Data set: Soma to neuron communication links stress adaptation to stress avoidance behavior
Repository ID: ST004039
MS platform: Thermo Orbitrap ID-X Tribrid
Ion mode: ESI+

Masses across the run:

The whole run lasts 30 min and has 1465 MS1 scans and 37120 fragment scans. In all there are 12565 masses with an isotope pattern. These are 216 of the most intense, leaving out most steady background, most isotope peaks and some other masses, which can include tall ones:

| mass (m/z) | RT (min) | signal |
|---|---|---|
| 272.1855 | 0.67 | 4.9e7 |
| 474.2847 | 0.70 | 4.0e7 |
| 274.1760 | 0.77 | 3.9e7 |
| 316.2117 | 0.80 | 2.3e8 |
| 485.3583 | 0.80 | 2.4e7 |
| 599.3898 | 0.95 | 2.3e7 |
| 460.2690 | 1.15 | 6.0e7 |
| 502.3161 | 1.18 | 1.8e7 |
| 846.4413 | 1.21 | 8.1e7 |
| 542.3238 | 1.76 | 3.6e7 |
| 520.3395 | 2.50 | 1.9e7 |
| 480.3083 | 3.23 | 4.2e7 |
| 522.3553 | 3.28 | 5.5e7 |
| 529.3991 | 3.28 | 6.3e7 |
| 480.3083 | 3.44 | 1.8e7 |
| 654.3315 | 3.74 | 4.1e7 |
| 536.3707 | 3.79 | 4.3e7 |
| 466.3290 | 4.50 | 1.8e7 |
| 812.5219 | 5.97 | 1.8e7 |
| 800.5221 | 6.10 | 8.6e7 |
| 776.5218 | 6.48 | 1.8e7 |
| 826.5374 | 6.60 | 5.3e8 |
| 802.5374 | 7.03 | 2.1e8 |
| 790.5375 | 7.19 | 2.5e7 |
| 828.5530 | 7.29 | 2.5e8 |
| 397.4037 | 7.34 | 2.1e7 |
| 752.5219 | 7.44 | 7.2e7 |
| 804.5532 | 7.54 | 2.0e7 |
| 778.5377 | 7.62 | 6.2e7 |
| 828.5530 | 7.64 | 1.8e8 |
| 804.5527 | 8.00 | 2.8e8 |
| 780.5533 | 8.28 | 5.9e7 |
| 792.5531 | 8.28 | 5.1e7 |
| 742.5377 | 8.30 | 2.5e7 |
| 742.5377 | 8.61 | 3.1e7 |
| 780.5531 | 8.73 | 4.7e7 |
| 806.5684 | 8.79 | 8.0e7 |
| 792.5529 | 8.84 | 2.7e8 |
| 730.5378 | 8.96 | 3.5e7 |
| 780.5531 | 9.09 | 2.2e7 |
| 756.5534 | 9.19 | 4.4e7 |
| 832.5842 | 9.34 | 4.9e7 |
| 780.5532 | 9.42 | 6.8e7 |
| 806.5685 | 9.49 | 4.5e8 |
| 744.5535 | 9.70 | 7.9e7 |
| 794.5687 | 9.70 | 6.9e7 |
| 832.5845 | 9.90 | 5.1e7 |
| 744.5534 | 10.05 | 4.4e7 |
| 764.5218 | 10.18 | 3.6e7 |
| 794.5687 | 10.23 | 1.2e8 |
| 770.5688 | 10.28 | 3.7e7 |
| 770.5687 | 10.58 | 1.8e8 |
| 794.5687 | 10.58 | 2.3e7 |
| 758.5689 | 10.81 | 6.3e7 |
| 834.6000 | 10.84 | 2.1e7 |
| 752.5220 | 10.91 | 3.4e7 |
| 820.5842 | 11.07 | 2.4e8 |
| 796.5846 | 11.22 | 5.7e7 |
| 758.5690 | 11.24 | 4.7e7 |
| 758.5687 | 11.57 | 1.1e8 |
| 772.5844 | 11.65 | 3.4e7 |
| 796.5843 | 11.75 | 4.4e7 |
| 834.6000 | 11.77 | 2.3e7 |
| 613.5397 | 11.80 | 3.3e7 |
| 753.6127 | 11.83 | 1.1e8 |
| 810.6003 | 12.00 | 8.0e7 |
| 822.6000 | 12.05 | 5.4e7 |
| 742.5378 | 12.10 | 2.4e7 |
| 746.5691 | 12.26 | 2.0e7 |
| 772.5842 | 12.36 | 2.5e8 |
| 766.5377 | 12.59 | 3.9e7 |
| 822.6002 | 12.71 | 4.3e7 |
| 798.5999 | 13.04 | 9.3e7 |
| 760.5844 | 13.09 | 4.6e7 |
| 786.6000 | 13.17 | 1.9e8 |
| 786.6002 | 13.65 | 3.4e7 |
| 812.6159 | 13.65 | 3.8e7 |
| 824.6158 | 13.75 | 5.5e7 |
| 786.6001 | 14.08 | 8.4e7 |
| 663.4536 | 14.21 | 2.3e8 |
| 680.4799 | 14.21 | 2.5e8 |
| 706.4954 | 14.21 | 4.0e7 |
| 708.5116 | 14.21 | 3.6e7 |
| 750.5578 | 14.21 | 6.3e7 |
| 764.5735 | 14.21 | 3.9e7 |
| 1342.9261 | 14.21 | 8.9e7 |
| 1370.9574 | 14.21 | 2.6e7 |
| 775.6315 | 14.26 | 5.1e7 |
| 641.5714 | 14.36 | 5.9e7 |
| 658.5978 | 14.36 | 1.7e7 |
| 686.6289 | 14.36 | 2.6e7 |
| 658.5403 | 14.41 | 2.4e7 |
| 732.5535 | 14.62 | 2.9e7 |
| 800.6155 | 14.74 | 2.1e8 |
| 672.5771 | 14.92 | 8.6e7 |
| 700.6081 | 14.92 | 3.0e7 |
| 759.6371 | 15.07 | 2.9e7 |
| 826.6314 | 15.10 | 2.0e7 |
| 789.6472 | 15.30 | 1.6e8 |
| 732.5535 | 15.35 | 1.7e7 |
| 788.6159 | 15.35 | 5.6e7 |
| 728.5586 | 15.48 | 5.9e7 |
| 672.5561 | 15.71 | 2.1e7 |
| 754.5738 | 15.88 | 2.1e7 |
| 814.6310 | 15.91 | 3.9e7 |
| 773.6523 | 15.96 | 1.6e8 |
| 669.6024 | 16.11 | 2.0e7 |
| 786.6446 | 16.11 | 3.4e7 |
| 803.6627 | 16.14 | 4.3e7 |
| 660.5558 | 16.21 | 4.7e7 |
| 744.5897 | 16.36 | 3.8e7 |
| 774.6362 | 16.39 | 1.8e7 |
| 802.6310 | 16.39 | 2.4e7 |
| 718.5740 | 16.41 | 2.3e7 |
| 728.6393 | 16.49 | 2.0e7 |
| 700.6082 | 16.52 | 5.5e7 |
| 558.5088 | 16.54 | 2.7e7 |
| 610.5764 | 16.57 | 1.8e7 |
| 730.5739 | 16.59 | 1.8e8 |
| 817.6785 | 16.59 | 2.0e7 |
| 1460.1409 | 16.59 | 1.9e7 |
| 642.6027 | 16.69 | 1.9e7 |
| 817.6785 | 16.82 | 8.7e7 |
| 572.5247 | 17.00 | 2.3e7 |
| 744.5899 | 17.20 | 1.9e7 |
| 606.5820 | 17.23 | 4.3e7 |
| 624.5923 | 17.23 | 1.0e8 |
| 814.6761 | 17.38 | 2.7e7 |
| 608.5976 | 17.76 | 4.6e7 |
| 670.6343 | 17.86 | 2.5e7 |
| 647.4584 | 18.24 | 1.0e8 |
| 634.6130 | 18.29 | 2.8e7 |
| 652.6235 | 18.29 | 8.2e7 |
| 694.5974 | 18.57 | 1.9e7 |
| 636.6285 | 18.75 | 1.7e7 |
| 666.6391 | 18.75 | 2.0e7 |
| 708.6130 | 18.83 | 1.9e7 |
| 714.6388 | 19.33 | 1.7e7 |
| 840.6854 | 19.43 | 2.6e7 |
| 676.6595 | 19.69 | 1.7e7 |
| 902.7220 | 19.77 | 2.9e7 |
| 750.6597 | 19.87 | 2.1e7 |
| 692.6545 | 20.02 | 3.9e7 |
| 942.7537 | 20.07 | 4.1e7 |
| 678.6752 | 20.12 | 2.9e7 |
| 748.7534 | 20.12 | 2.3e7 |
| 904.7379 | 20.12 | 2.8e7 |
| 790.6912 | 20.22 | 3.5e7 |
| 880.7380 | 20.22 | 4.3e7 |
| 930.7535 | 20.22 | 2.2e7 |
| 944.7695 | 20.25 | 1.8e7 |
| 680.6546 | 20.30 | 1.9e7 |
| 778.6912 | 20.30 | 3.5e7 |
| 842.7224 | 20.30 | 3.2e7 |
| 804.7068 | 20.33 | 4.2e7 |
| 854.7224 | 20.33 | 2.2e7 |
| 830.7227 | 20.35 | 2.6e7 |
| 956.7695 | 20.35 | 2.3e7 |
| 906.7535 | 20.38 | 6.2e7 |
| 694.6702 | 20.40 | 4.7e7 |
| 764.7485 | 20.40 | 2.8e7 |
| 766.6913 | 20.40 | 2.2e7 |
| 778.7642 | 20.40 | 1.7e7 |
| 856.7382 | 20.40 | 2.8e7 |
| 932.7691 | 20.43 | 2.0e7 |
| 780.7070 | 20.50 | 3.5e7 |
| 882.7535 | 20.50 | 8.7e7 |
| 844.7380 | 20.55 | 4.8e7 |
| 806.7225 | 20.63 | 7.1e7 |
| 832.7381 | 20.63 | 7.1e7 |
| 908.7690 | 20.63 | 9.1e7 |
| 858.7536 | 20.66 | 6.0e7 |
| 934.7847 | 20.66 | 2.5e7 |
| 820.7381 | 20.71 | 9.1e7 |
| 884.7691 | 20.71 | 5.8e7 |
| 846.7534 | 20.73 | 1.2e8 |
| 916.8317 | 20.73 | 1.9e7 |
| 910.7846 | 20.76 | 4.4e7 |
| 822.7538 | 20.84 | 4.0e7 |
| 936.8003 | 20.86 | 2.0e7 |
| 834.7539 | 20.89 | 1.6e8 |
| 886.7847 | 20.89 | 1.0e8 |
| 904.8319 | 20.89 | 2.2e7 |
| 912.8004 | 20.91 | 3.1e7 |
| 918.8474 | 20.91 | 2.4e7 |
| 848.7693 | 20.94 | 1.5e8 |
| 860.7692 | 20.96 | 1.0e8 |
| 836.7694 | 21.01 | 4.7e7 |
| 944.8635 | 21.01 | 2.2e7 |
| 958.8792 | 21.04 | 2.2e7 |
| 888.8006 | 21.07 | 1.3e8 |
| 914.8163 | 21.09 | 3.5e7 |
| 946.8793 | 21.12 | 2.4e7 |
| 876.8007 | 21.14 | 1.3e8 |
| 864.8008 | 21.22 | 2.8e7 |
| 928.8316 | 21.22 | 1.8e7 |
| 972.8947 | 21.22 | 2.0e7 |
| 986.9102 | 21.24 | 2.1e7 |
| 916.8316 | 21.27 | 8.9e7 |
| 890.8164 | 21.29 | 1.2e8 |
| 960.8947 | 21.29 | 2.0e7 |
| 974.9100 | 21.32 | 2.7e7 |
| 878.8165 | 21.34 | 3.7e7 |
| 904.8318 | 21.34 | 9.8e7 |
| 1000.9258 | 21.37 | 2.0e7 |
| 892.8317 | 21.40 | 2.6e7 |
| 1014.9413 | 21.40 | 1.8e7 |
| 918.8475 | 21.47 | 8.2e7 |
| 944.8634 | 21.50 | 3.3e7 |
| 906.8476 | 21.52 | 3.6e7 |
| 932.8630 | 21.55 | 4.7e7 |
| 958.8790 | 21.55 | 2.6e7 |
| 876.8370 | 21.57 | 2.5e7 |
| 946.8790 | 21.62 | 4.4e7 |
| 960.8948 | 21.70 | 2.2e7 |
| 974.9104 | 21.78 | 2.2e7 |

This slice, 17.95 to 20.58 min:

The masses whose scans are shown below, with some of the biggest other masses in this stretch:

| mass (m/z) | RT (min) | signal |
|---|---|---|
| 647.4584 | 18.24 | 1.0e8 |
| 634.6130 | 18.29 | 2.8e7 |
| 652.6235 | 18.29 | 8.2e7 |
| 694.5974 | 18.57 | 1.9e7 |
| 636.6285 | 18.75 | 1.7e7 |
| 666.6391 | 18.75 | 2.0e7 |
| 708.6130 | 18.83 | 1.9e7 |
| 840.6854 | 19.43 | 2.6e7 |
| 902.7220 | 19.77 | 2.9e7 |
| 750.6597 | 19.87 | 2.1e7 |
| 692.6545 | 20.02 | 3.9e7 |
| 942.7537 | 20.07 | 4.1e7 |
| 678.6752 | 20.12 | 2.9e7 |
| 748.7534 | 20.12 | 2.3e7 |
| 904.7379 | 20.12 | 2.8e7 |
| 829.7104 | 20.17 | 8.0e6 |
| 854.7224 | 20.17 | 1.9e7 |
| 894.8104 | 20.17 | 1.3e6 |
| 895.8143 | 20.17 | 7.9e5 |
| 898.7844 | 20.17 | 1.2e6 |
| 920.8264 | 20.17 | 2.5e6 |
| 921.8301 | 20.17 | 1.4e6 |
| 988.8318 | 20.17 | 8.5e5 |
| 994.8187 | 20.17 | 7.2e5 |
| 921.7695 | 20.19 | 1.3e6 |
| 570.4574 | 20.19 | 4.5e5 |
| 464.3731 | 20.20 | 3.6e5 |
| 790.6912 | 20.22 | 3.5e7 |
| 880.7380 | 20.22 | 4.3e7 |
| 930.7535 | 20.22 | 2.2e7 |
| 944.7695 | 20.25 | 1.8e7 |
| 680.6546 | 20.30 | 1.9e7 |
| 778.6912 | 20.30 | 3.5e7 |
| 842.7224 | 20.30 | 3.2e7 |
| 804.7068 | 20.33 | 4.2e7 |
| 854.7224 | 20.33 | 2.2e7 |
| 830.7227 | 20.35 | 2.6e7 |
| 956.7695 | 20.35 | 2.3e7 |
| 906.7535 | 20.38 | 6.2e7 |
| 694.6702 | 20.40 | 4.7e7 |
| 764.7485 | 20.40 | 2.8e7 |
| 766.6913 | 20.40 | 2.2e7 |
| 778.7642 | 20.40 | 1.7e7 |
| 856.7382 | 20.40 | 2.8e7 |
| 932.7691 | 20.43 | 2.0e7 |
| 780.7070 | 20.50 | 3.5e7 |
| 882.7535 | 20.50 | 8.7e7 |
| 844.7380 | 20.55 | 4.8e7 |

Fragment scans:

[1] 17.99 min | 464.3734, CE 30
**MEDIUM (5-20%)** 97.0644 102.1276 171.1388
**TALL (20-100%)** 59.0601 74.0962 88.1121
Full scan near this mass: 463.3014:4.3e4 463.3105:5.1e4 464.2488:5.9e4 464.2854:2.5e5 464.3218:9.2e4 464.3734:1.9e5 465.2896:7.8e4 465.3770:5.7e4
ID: Composition C28H50NO4+; not identified further. A better scan would help confirm this. The spectrum may be mixed.
Fragment ions:
  74.0962 = C4H12N+
  88.1121 = C5H14N+
  97.0644 = C6H9O+
  102.1276 = C6H16N+

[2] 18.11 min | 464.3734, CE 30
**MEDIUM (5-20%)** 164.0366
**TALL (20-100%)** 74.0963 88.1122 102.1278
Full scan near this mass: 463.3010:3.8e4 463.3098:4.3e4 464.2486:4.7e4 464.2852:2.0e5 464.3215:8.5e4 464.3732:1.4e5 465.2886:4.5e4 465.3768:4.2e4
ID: Composition C28H50NO4+; not identified further.
Fragment ions:
  74.0963 = C4H12N+
  88.1122 = C5H14N+
  102.1278 = C6H16N+

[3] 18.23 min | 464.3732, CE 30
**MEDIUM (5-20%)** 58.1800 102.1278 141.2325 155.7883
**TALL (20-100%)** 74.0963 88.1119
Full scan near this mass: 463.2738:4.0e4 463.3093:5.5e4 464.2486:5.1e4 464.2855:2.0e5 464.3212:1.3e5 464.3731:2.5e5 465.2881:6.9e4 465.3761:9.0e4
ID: Composition C28H50NO4+; not identified further. The spectrum may be mixed.
Fragment ions:
  74.0963 = C4H12N+
  88.1119 = C5H14N+
  102.1278 = C6H16N+

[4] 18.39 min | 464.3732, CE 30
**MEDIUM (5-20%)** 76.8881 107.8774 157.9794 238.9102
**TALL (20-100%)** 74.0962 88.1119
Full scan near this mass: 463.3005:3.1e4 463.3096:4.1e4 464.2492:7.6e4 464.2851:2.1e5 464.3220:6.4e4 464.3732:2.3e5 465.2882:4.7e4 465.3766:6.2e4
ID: Best ion formula, uncertain: C28H50NO4+. The spectrum may be mixed.
Fragment ions:
  74.0962 = C4H12N+
  88.1119 = C5H14N+

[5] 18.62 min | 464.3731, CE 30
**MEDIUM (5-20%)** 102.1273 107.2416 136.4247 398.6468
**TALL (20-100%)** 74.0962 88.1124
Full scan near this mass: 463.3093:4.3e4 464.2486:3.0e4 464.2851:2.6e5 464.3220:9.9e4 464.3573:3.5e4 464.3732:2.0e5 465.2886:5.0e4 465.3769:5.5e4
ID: Best ion formula, uncertain: C28H50NO4+. The spectrum may be mixed.
Fragment ions:
  74.0962 = C4H12N+
  88.1124 = C5H14N+
  102.1273 = C6H16N+

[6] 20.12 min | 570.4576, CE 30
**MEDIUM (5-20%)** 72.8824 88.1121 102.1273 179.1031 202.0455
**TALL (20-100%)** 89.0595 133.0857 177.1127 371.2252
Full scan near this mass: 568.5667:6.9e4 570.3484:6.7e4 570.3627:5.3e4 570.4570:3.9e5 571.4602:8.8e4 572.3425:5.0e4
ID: Ion C29H64NO9+, likely [M+NH4]+ of C29H60O9; structure open. Class: Organooxygen compounds.
Chance of each structure for C29H60O9 [M+NH4]+:
  CCCCCCCCCCCC(C)OCCOCCOCCOCCOCCOCCOCCOCCO, p=0.26
  CCCCCCCCCCCCCOCCOCCOCCOCCOCCOCCOCCOCCO, p=0.14
  CCCCCCCCCCC(CC)OCCOCCOCCOCCOCCOCCOCCOCCO (in silico), p=0.04
  CCCCCCC(CCCCCC)OCCOCCOCCOCCOCCOCCOCCOCCO (in silico), p=0.03
  other, p=0.53
Fragment ions:
  89.0595 = C4H9O2+
  133.0857 = C6H13O3+

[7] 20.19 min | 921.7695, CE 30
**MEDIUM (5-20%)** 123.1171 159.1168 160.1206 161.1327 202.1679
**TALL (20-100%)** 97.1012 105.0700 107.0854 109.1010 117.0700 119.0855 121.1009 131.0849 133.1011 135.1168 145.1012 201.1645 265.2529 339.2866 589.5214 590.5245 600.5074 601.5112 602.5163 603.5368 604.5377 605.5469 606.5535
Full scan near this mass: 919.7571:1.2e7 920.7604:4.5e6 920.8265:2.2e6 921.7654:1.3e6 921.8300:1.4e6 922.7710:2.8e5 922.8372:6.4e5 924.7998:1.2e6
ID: Best ion formula, uncertain: C59H102NO6+. Class: Glycerolipids. The selected precursor is its M+1 isotope peak. The spectrum may be mixed.

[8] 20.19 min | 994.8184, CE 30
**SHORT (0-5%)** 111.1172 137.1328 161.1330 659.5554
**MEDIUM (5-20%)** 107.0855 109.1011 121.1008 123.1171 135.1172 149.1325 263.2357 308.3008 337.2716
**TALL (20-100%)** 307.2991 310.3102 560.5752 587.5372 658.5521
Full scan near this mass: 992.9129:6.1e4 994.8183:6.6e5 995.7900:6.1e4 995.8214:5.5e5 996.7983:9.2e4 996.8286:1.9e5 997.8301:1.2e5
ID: Ion C59H113NO8P+, likely [M+H]+ of C59H112NO8P; structure open. Class: Glycerophospholipids.
Fragment ions:
  107.0855 = C8H11+
  109.1011 = C8H13+
  111.1172 = C8H15+
  121.1008 = C9H13+
  123.1171 = C9H15+
  135.1172 = C10H15+
  149.1325 = C11H17+
  161.1330 = C12H17+
  263.2357 = C18H31O+
  307.2991 = C21H39O+
  310.3102 = C20H40NO+
  560.5752 = C38H74NO+
  587.5372 = C39H71O3+
  658.5521 = C38H77NO5P+

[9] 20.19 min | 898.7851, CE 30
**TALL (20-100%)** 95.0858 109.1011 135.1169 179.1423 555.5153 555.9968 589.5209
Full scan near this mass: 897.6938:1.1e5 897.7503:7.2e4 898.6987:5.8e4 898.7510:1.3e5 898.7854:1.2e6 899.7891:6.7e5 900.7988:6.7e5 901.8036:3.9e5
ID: Best ion formula, uncertain: C57H104NO6+.
Fragment ions:
  95.0858 = C7H11+
  109.1011 = C8H13+
  135.1169 = C10H15+
  179.1423 = C12H19O+

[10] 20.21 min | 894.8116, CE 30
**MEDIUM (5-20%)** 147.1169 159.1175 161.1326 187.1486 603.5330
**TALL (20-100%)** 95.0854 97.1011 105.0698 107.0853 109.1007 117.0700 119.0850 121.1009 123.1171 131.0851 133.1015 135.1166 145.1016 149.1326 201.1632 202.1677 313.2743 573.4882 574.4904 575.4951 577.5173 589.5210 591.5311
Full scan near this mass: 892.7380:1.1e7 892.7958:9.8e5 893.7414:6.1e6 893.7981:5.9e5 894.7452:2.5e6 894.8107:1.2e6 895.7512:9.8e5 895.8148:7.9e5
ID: Best ion formula, uncertain: C55H108NO7+. The spectrum may be mixed.
Fragment ions:
  95.0854 = C7H11+
  97.1011 = C7H13+
  105.0698 = C8H9+
  107.0853 = C8H11+
  109.1007 = C8H13+
  117.0700 = C9H9+
  119.0850 = C9H11+
  121.1009 = C9H13+
  123.1171 = C9H15+
  131.0851 = C10H11+
  133.1015 = C10H13+
  135.1166 = C10H15+
  145.1016 = C11H13+
  147.1169 = C11H15+
  149.1326 = C11H17+
  161.1326 = C12H17+
  187.1486 = C14H19+
  201.1632 = C15H21+
  577.5173 = C37H69O4+

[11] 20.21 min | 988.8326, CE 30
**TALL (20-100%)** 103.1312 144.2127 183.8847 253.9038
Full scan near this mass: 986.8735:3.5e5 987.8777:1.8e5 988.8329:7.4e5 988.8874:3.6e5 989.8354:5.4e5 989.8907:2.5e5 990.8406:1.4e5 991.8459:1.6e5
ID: Best ion formula, uncertain: C64H110NO6+. Some main peaks are unassigned, so the spectrum may be mixed.

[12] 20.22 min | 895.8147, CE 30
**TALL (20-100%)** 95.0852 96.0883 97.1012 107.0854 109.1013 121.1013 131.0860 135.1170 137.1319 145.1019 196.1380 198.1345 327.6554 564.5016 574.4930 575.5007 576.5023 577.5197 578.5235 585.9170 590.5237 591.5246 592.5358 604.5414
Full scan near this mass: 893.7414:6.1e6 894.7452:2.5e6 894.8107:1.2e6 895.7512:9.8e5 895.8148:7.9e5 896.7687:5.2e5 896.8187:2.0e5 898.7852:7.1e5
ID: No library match. No confident formula. By mass alone: 137.1319 C10H17+, 121.1013 C9H13+, 109.1013 C8H13+, 107.0854 C8H11+, 97.1012 C7H13+, 95.0852 C7H11+. The spectrum may be mixed.

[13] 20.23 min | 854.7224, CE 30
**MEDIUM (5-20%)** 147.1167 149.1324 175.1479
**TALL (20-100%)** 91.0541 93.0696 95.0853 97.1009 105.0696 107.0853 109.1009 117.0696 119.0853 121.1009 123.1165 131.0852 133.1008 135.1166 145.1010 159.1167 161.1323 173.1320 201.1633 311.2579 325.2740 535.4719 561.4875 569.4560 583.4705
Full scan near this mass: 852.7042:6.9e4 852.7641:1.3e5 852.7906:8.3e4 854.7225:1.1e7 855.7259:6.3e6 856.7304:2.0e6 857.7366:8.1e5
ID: Lipid: TG 51:6 (C54H92O6, [M+NH4]+).
Fragment ions:
  91.0541 = C7H7+
  93.0696 = C7H9+
  95.0853 = C7H11+
  97.1009 = C7H13+
  105.0696 = C8H9+
  107.0853 = C8H11+
  109.1009 = C8H13+
  117.0696 = C9H9+
  119.0853 = C9H11+
  121.1009 = C9H13+
  123.1165 = C9H15+
  131.0852 = C10H11+
  133.1008 = C10H13+
  135.1166 = C10H15+
  145.1010 = C11H13+
  147.1167 = C11H15+
  149.1324 = C11H17+
  159.1167 = C12H15+
  161.1323 = C12H17+
  173.1320 = C13H17+
  175.1479 = C13H19+
  201.1633 = C15H21+
  311.2579 = C19H35O3+
  535.4719 = C34H63O4+
  561.4875 = C36H65O4+
  569.4560 = C37H61O4+
  583.4705 = C38H63O4+

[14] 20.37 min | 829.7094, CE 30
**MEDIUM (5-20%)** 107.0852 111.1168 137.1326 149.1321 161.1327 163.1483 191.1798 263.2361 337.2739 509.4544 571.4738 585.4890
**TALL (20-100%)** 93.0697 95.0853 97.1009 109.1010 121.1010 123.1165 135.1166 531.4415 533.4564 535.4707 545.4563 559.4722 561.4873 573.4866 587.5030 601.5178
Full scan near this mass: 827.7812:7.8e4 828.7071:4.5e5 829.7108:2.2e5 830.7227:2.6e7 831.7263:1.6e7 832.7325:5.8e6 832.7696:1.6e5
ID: Best ion formula, uncertain: C52H94NO6+.

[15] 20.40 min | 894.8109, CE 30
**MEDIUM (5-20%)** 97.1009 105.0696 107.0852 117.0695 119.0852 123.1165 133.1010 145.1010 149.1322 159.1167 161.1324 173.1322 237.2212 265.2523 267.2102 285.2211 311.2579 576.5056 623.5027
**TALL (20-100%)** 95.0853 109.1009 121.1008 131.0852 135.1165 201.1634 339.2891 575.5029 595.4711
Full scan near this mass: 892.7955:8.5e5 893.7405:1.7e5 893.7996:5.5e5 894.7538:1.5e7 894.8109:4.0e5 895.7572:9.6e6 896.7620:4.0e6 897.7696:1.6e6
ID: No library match. No confident formula. By mass alone: 173.1322 C13H17+, 161.1324 C12H17+, 159.1167 C12H15+, 149.1322 C11H17+, 145.1010 C11H13+, 135.1165 C10H15+, 133.1010 C10H13+, 131.0852 C10H11+, 123.1165 C9H15+, 121.1008 C9H13+, 119.0852 C9H11+, 117.0695 C9H9+, 109.1009 C8H13+, 107.0852 C8H11+, 105.0696 C8H9+, 97.1009 C7H13+, 95.0853 C7H11+. The spectrum may be mixed.

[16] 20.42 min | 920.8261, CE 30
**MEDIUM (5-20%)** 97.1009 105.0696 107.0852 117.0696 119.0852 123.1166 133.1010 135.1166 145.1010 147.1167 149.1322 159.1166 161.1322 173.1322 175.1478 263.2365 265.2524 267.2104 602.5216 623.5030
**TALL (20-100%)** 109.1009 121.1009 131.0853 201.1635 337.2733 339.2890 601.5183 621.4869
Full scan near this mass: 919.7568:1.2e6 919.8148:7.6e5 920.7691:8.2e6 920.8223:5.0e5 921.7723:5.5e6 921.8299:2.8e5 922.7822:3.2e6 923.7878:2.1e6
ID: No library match. No confident formula. By mass alone: 173.1322 C13H17+, 161.1322 C12H17+, 159.1166 C12H15+, 149.1322 C11H17+, 147.1167 C11H15+, 145.1010 C11H13+, 135.1166 C10H15+, 133.1010 C10H13+, 131.0853 C10H11+, 123.1166 C9H15+, 121.1009 C9H13+, 119.0852 C9H11+, 117.0696 C9H9+, 109.1009 C8H13+, 107.0852 C8H11+, 105.0696 C8H9+, 97.1009 C7H13+. The spectrum may be mixed.

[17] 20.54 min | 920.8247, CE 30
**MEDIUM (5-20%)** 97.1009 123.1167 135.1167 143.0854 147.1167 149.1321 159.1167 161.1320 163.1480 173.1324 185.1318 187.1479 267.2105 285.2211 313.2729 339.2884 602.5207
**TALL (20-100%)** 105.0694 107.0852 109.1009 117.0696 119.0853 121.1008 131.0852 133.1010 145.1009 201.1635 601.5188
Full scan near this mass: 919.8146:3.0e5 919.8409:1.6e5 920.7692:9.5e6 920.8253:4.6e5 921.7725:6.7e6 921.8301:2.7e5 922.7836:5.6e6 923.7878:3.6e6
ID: Best ion formula, uncertain: C57H110NO7+. A better scan would help confirm this. The spectrum may be mixed.
Fragment ions:
  97.1009 = C7H13+
  105.0694 = C8H9+
  107.0852 = C8H11+
  109.1009 = C8H13+
  117.0696 = C9H9+
  119.0853 = C9H11+
  121.1008 = C9H13+
  123.1167 = C9H15+
  131.0852 = C10H11+
  133.1010 = C10H13+
  135.1167 = C10H15+
  143.0854 = C11H11+
  145.1009 = C11H13+
  147.1167 = C11H15+
  149.1321 = C11H17+
  159.1167 = C12H15+
  161.1320 = C12H17+
  163.1480 = C12H19+
  173.1324 = C13H17+
  185.1318 = C14H17+
  187.1479 = C14H19+
  201.1635 = C15H21+
  267.2105 = C20H27+
  285.2211 = C20H29O+
  313.2729 = C19H37O3+
  339.2884 = C21H39O3+

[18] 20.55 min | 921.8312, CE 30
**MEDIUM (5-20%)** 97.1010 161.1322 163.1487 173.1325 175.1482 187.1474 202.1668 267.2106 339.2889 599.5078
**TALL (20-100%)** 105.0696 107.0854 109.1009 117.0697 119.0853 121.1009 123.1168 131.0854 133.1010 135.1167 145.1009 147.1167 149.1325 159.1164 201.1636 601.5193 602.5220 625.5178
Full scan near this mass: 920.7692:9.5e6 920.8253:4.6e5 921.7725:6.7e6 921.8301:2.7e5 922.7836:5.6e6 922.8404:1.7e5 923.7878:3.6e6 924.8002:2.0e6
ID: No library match. No confident formula. By mass alone: 173.1325 C13H17+, 161.1322 C12H17+, 159.1164 C12H15+, 149.1325 C11H17+, 147.1167 C11H15+, 145.1009 C11H13+, 135.1167 C10H15+, 133.1010 C10H13+, 131.0854 C10H11+, 123.1168 C9H15+, 121.1009 C9H13+, 119.0853 C9H11+, 117.0697 C9H9+, 109.1009 C8H13+, 107.0854 C8H11+, 105.0696 C8H9+, 97.1010 C7H13+. The spectrum may be mixed.

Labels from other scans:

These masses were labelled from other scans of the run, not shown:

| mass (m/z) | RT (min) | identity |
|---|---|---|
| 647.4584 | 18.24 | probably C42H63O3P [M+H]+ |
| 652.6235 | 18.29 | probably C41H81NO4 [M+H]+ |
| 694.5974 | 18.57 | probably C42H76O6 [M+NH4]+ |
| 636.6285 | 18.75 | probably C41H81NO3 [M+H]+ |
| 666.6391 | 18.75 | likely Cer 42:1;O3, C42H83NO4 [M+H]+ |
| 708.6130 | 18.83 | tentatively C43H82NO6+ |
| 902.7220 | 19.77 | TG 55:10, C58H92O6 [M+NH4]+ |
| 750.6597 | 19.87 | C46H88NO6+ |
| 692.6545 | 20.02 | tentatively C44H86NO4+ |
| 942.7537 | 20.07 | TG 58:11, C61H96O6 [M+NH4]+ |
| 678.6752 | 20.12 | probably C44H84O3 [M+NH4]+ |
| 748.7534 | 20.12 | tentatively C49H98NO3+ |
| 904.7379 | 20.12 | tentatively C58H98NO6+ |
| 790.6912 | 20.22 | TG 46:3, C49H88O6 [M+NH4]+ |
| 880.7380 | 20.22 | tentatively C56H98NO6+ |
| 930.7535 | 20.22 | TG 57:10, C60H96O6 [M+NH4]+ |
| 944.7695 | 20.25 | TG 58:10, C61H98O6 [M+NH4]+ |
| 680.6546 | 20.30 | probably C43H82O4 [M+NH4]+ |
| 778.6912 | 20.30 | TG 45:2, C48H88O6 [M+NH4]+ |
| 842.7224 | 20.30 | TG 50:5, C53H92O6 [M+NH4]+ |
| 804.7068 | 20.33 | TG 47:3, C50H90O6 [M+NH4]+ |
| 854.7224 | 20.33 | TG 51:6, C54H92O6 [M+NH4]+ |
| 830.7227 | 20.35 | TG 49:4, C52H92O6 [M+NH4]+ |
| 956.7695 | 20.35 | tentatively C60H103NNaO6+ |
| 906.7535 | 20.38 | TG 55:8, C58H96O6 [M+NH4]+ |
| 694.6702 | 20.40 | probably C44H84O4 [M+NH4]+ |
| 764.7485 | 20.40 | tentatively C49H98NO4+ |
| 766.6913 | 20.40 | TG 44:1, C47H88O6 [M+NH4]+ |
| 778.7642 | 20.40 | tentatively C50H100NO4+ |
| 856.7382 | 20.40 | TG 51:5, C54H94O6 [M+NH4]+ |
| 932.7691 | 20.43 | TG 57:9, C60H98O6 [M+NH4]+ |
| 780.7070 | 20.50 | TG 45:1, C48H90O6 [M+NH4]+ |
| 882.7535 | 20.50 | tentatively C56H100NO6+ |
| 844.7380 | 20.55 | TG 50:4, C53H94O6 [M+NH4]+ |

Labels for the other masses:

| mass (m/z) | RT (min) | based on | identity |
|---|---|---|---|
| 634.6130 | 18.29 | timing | probably [M+H-H2O]+ of the molecule that gives 652.6235 (C41H81NO4) |
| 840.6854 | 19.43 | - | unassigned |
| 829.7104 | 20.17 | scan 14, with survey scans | probably an isotope peak of 828.7070 |
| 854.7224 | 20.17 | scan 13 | TG 51:6, C54H92O6 [M+NH4]+ |
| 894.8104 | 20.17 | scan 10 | tentatively C55H108NO7+ (the spectrum may be mixed) |
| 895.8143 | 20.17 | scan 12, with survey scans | probably an isotope peak of 894.8104 |
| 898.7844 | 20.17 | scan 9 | tentatively C57H104NO6+ |
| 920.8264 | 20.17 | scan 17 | tentatively C57H110NO7+ (the spectrum may be mixed) |
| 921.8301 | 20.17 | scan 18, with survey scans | probably an isotope peak of 920.8264 |
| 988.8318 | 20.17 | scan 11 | tentatively C64H110NO6+ (the spectrum may be mixed) |
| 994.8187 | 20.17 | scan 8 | probably C59H112NO8P [M+H]+ |
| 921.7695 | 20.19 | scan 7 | perhaps an isotope peak of C59H102NO6+ |
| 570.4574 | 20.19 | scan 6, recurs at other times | probably C29H60O9 [M+NH4]+ (perhaps background, or a peak's tail) |
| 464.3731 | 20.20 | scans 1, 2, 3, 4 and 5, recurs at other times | probably C28H50NO4+ (the spectrum may be mixed) (perhaps background, or a peak's tail) |

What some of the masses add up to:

- At 18.29 min, 2 masses probably come from one molecule, C41H81NO4: 652.6235 [M+H]+ and 634.6130 [M+H-H2O]+.